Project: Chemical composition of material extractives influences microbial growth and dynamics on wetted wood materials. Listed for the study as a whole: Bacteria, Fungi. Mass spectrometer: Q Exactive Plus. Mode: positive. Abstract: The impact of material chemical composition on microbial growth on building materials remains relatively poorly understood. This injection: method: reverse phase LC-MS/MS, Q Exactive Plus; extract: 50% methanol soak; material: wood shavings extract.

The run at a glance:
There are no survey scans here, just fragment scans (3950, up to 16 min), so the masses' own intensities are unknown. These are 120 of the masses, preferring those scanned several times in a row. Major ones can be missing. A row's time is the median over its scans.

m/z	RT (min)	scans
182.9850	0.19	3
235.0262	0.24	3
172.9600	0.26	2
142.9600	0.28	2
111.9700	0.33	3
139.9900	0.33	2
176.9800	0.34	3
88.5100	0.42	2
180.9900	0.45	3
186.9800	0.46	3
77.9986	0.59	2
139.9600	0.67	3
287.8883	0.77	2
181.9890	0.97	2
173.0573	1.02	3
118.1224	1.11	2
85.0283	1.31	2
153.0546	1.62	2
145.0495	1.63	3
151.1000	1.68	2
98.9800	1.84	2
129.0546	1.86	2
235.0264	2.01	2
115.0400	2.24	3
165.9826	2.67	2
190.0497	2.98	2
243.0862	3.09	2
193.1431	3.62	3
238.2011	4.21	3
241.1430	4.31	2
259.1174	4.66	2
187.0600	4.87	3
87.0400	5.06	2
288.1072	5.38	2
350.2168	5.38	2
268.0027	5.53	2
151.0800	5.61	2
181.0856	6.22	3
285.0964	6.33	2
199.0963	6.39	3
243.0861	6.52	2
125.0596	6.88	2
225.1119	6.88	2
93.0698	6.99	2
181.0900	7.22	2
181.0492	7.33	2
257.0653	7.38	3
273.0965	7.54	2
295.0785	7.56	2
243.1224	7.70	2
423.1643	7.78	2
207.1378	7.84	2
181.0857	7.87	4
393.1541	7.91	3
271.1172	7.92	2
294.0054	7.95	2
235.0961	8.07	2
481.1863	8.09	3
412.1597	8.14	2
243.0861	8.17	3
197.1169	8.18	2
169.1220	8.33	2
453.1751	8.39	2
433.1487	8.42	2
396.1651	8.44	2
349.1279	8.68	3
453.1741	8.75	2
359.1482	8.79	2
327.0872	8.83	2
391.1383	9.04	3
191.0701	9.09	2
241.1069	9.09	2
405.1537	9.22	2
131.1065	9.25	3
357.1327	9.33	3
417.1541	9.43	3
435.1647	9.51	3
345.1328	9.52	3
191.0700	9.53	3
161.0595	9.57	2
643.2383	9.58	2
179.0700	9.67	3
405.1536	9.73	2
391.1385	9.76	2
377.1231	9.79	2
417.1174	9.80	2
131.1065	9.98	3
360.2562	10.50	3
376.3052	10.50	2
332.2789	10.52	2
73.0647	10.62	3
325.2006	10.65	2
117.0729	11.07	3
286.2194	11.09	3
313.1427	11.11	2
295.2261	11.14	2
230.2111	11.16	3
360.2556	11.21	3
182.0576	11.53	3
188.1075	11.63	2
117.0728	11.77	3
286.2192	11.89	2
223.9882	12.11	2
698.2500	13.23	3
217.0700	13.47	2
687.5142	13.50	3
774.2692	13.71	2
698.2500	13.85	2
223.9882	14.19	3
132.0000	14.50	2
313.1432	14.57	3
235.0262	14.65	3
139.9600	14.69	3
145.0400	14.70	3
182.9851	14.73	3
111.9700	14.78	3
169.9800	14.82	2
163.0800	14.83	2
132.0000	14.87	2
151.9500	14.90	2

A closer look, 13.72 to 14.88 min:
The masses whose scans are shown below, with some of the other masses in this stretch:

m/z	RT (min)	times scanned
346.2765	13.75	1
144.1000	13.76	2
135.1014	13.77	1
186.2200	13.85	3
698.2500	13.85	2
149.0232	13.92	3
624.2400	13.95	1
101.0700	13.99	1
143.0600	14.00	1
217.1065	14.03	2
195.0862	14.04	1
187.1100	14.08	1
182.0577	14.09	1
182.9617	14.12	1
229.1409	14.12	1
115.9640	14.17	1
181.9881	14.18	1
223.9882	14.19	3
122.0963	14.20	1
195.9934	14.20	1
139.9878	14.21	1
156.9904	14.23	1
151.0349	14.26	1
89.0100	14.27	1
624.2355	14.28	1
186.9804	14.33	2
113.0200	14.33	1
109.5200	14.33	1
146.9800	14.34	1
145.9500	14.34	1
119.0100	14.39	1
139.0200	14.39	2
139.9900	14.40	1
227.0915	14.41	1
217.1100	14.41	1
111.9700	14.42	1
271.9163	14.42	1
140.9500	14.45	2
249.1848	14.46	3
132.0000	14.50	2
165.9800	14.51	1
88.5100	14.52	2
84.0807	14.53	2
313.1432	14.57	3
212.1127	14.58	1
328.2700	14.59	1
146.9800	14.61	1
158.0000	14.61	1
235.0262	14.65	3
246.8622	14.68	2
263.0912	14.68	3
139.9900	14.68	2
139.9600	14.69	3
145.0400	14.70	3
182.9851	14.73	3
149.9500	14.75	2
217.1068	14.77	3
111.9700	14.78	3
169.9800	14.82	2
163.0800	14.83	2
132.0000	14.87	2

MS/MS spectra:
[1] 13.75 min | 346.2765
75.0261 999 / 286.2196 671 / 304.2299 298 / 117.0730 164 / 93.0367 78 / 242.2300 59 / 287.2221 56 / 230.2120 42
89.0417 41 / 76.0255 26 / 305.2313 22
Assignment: Neutral losses: C3H6 to 304.2299. Formula candidates: C19H40NO2S+ 0.26. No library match.

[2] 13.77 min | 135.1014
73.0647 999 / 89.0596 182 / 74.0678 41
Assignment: Likely 2-(2-Ethoxyethoxy)ethanol, CCOCCOCCO (C6H14O3, [M+H]+). Likely class: Organooxygen compounds.
Peak formulas, by exact mass:
  m/z 89.0596 C4H9O2+
  m/z 73.0647 C4H9O+ from *CCOCC
Structure candidates for C6H14O3 [M+H]+, most likely first:
  2-(2-Ethoxyethoxy)ethanol, CCOCCOCCO (80%)
  something else (20%)

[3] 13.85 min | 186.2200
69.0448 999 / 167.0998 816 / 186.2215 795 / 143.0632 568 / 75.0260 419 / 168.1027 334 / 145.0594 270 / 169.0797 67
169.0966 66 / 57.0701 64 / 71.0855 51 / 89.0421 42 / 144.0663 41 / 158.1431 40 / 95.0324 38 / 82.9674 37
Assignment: Fragments with one fitting formula: 71.0855 C5H11+, 57.0701 C4H9+. Formula: undetermined. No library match.

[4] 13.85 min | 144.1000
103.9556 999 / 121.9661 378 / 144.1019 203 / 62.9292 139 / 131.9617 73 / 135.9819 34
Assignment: Likely inorganic or metal-containing ion.

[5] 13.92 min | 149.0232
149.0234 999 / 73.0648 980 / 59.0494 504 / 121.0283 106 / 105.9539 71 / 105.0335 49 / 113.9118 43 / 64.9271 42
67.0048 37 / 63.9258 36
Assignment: Ion formula C8H5O3+; adduct and structure open. This scan alone may not settle the call. Much of the strong signal is not assigned to this ion.

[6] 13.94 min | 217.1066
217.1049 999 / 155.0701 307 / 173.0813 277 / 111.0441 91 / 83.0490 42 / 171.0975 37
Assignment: Tentatively Lactone G (AA-DEG), O=C1CCCCC(=O)OCCOCCO1 (C10H16O5, [M+H]+). This scan alone may not settle the call.
Peak formulas, by exact mass:
  m/z 217.1049 C10H17O5+ (precursor)
  m/z 173.0813 C8H13O4+
  m/z 155.0701 C8H11O3+
  m/z 111.0441 C6H7O2+
  m/z 83.0490 C5H7O+
Structure candidates for C10H16O5 [M+H]+, most likely first:
  Lactone G (AA-DEG), O=C1CCCCC(=O)OCCOCCO1 (58%)
  something else (42%)

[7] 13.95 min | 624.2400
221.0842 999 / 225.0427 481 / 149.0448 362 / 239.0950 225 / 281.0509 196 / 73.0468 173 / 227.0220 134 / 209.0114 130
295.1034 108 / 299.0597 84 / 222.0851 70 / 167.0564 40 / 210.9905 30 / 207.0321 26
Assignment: Likely siloxane background ion.

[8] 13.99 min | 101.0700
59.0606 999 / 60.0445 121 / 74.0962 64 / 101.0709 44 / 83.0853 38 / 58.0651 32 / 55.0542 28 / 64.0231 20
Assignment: Likely formula C4H8N2O ([M+H]+, ion C4H9N2O+). This scan alone may not settle the call.
Peak formulas, by exact mass:
  m/z 101.0709 C4H9N2O+ (precursor)
  m/z 60.0445 C2H6NO+
  m/z 59.0606 C2H7N2+

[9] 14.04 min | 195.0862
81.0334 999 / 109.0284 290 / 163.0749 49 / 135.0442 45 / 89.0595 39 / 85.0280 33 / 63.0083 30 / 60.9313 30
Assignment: Likely formula C7H14O6 ([M+H]+, ion C7H15O6+).
Peak formulas, by exact mass:
  m/z 109.0284 C6H5O2+
  m/z 81.0334 C5H5O+
Structure candidates for C7H14O6 [M+H]+, most likely first:
  Quebrachitol, COC1C(O)C(O)C(O)C(O)C1O (20%)
  something else (80%)

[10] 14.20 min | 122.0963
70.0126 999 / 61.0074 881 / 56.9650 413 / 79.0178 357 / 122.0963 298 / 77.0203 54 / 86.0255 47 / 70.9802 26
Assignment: Ion formula C8H12N+; adduct and structure open. This scan alone may not settle the call. Much of the strong signal is not assigned to this ion.

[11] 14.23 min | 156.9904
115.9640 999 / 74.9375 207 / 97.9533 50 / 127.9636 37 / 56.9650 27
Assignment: Likely inorganic or metal-containing ion.

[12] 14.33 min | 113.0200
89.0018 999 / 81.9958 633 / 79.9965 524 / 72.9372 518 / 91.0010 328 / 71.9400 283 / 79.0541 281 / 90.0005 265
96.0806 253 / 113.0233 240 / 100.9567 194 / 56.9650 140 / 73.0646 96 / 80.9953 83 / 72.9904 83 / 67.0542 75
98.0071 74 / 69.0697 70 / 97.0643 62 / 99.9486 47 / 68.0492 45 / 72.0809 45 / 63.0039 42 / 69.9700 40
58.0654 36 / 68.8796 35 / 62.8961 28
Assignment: Formula: undetermined. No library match.

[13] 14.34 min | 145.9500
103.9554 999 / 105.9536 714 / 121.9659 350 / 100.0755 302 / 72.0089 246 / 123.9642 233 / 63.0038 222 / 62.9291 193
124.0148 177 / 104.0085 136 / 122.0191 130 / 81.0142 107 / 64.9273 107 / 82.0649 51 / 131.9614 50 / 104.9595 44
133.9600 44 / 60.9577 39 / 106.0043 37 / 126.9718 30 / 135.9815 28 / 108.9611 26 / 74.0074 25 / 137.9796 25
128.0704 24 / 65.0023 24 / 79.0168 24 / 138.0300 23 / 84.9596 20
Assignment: Formula: undetermined. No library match.

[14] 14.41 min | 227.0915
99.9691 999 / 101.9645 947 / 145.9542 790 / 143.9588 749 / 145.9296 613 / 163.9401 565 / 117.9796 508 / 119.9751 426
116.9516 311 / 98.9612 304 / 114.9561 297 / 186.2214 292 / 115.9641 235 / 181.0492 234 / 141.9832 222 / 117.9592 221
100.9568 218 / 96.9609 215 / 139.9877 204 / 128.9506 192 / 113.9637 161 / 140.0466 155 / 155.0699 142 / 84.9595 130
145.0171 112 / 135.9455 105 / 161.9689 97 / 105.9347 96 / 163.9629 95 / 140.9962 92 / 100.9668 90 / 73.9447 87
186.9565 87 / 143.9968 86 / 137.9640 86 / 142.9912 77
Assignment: Likely formula C11H14O5 ([M+H]+, ion C11H15O5+). Much of the strong signal is not assigned to this ion.

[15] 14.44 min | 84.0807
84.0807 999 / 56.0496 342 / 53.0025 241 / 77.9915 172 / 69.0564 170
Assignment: Likely formula C5H9N ([M+H]+, ion C5H10N+).
Peak formulas, by exact mass:
  m/z 84.0807 C5H10N+ (precursor)
  m/z 56.0496 C3H6N+
Structure candidates for C5H9N [M+H]+, most likely first:
  Pentanenitrile, CCCCC#N (38%)
  1-methyl-1-azaspiro[2.2]pentane, CN1CC12CC2 (10%)
  2-ethylcyclopropan-1-imine, CCC1CC1=N (9%)
  something else (43%)

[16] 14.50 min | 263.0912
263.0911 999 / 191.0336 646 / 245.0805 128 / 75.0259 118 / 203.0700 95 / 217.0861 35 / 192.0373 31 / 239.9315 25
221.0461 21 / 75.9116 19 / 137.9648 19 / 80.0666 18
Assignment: Likely formula C14H14O5 ([M+H]+, ion C14H15O5+).
Peak formulas, by exact mass:
  m/z 263.0911 C14H15O5+ (precursor)
  m/z 245.0805 C14H13O4+
  m/z 217.0861 C13H13O3+
  m/z 203.0700 C12H11O3+
  m/z 191.0336 C10H7O4+
Structure candidates for C14H14O5 [M+H]+, most likely first:
  Khellactone, CC1(C)Oc2ccc3ccc(=O)oc3c2C(O)C1O (26%)
  Rutaretin, CC(C)(O)C1Cc2cc3ccc(=O)oc3c(O)c2O1 (11%)
  CC1(C)Oc2ccc3c(=O)ccoc3c2C(O)C1O (9%)
  Smyrindiol, CC(C)(O)C1Oc2cc3oc(=O)ccc3cc2C1O (5%)
  CC1(C)Oc2cc3oc(=O)ccc3cc2C(O)C1O (3%)
  something else (46%)

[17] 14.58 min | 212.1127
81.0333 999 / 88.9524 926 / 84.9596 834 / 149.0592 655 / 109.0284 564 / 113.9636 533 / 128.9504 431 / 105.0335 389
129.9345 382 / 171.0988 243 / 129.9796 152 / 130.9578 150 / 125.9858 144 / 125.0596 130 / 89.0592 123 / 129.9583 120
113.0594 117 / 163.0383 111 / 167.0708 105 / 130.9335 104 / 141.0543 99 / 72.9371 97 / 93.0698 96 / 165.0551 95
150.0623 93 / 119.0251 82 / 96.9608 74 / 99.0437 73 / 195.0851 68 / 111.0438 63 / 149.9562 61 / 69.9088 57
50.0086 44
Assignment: Tentatively Quebrachitol, COC1C(O)C(O)C(O)C(O)C1O or a related isomer (C7H14O6, [M+NH4]+). Much of the strong signal is not assigned to this ion.

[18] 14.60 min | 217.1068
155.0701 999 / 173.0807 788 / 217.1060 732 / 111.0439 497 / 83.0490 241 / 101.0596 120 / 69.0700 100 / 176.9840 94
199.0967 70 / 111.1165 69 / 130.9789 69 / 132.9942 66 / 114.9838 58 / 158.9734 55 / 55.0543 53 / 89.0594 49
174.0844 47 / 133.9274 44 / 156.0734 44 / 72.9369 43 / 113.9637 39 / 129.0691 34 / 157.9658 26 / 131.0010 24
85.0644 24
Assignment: Ion formula C10H17O5+; adduct and structure open.
Peak formulas, by exact mass:
  m/z 217.1060 C10H17O5+ (precursor)
  m/z 199.0967 C10H15O4+
  m/z 173.0807 C8H13O4+
  m/z 155.0701 C8H11O3+
  m/z 111.1165 C8H15+
  m/z 111.0439 C6H7O2+
  m/z 101.0596 C5H9O2+
  m/z 89.0594 C4H9O2+
  m/z 83.0490 C5H7O+
  m/z 69.0700 C5H9+
  m/z 55.0543 C4H7+

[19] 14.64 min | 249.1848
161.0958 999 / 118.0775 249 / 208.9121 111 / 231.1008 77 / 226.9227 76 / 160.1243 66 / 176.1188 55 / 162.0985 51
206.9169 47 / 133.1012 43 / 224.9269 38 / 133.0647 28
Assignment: Likely formula C16H24O2 ([M+H]+, ion C16H25O2+). Likely class: Organooxygen compounds.
Peak formulas, by exact mass:
  m/z 161.0958 C11H13O+
  m/z 133.1012 C10H13+

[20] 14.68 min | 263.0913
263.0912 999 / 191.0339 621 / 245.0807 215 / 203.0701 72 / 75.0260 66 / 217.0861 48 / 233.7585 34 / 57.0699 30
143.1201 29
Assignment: Likely formula C14H14O5 ([M+H]+, ion C14H15O5+).
Peak formulas, by exact mass:
  m/z 263.0912 C14H15O5+ (precursor)
  m/z 245.0807 C14H13O4+
  m/z 217.0861 C13H13O3+
  m/z 203.0701 C12H11O3+
  m/z 191.0339 C10H7O4+
  m/z 57.0699 C4H9+
Structure candidates for C14H14O5 [M+H]+, most likely first:
  Khellactone, CC1(C)Oc2ccc3ccc(=O)oc3c2C(O)C1O (26%)
  Rutaretin, CC(C)(O)C1Cc2cc3ccc(=O)oc3c(O)c2O1 (11%)
  CC1(C)Oc2ccc3c(=O)ccoc3c2C(O)C1O (9%)
  Smyrindiol, CC(C)(O)C1Oc2cc3oc(=O)ccc3cc2C1O (5%)
  CC1(C)Oc2cc3oc(=O)ccc3cc2C(O)C1O (3%)
  something else (46%)

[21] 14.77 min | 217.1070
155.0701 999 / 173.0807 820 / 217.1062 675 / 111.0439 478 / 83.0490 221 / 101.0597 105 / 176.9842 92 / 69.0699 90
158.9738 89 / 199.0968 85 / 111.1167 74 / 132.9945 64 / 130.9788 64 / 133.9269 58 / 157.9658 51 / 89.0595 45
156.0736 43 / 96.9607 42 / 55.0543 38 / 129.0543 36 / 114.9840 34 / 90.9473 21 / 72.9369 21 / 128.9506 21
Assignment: Ion formula C10H17O5+; adduct and structure open.
Peak formulas, by exact mass:
  m/z 217.1062 C10H17O5+ (precursor)
  m/z 199.0968 C10H15O4+
  m/z 173.0807 C8H13O4+
  m/z 155.0701 C8H11O3+
  m/z 111.1167 C8H15+
  m/z 111.0439 C6H7O2+
  m/z 101.0597 C5H9O2+
  m/z 89.0595 C4H9O2+
  m/z 83.0490 C5H7O+
  m/z 69.0699 C5H9+

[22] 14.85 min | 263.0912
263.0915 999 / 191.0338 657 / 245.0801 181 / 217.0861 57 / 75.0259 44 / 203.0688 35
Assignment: Likely formula C14H14O5 ([M+H]+, ion C14H15O5+).
Peak formulas, by exact mass:
  m/z 263.0915 C14H15O5+ (precursor)
  m/z 245.0801 C14H13O4+
  m/z 217.0861 C13H13O3+
  m/z 203.0688 C12H11O3+
  m/z 191.0338 C10H7O4+
Structure candidates for C14H14O5 [M+H]+, most likely first:
  Khellactone, CC1(C)Oc2ccc3ccc(=O)oc3c2C(O)C1O (26%)
  Rutaretin, CC(C)(O)C1Cc2cc3ccc(=O)oc3c(O)c2O1 (11%)
  CC1(C)Oc2ccc3c(=O)ccoc3c2C(O)C1O (9%)
  Smyrindiol, CC(C)(O)C1Oc2cc3oc(=O)ccc3cc2C1O (5%)
  CC1(C)Oc2cc3oc(=O)ccc3cc2C(O)C1O (3%)
  something else (46%)

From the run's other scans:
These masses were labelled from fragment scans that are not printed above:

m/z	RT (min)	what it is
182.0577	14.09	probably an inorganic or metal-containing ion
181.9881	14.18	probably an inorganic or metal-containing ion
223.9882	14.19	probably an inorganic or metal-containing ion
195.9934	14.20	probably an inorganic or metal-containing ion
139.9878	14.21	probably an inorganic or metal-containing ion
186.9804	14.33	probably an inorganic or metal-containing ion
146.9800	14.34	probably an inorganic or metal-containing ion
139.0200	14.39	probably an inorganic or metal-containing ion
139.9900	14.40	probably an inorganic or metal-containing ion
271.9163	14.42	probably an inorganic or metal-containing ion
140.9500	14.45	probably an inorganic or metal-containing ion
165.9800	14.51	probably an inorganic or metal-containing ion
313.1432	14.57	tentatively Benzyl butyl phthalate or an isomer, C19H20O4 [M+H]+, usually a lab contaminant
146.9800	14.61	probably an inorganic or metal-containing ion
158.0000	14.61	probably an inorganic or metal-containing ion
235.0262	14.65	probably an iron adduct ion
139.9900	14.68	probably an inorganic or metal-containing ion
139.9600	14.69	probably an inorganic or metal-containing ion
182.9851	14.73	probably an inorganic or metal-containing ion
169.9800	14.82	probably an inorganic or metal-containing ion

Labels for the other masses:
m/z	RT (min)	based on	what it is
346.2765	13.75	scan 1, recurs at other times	not assigned (perhaps background, or a peak's tail)
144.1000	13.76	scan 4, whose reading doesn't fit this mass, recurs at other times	not assigned (perhaps background, or a peak's tail)
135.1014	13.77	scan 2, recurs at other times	likely 2-(2-Ethoxyethoxy)ethanol, C6H14O3 [M+H]+, usually a lab contaminant (perhaps background, or a peak's tail)
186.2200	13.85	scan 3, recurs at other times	not assigned (perhaps background, or a peak's tail)
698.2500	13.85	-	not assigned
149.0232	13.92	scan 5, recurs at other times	probably C8H5O3+ (the spectrum may be mixed) (perhaps background, or a peak's tail)
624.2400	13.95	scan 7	probably a siloxane background ion
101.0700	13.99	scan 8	probably C4H8N2O [M+H]+
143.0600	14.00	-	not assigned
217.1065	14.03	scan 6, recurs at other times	tentatively Lactone G (AA-DEG), C10H16O5 [M+H]+, usually a lab contaminant (perhaps background, or a peak's tail)
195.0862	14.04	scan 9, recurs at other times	probably C7H14O6 [M+H]+ (perhaps background, or a peak's tail)
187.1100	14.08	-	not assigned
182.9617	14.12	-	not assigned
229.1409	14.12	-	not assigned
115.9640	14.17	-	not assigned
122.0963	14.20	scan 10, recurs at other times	probably C8H12N+ (the spectrum may be mixed) (perhaps background, or a peak's tail)
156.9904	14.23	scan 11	probably an inorganic or metal-containing ion
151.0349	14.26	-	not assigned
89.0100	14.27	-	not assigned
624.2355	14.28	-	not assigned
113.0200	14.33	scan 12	not assigned
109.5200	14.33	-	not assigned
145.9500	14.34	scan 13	not assigned
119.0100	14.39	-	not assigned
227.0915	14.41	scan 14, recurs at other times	probably C11H14O5 [M+H]+ (the spectrum may be mixed) (perhaps background, or a peak's tail)
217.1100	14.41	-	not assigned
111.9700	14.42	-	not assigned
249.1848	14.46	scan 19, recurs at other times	probably C16H24O2 [M+H]+ (perhaps background, or a peak's tail)
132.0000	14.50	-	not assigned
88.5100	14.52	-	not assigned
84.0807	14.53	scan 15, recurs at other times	probably C5H9N [M+H]+ (perhaps background, or a peak's tail)
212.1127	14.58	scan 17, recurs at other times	tentatively Quebrachitol or an isomer, C7H14O6 [M+NH4]+ (the spectrum may be mixed) (perhaps background, or a peak's tail)
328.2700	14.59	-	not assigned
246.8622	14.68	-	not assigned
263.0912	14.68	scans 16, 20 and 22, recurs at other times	probably C14H14O5 [M+H]+ (perhaps background, or a peak's tail)
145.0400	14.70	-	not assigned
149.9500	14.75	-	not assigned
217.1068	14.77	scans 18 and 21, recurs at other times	C10H17O5+ (perhaps background, or a peak's tail)
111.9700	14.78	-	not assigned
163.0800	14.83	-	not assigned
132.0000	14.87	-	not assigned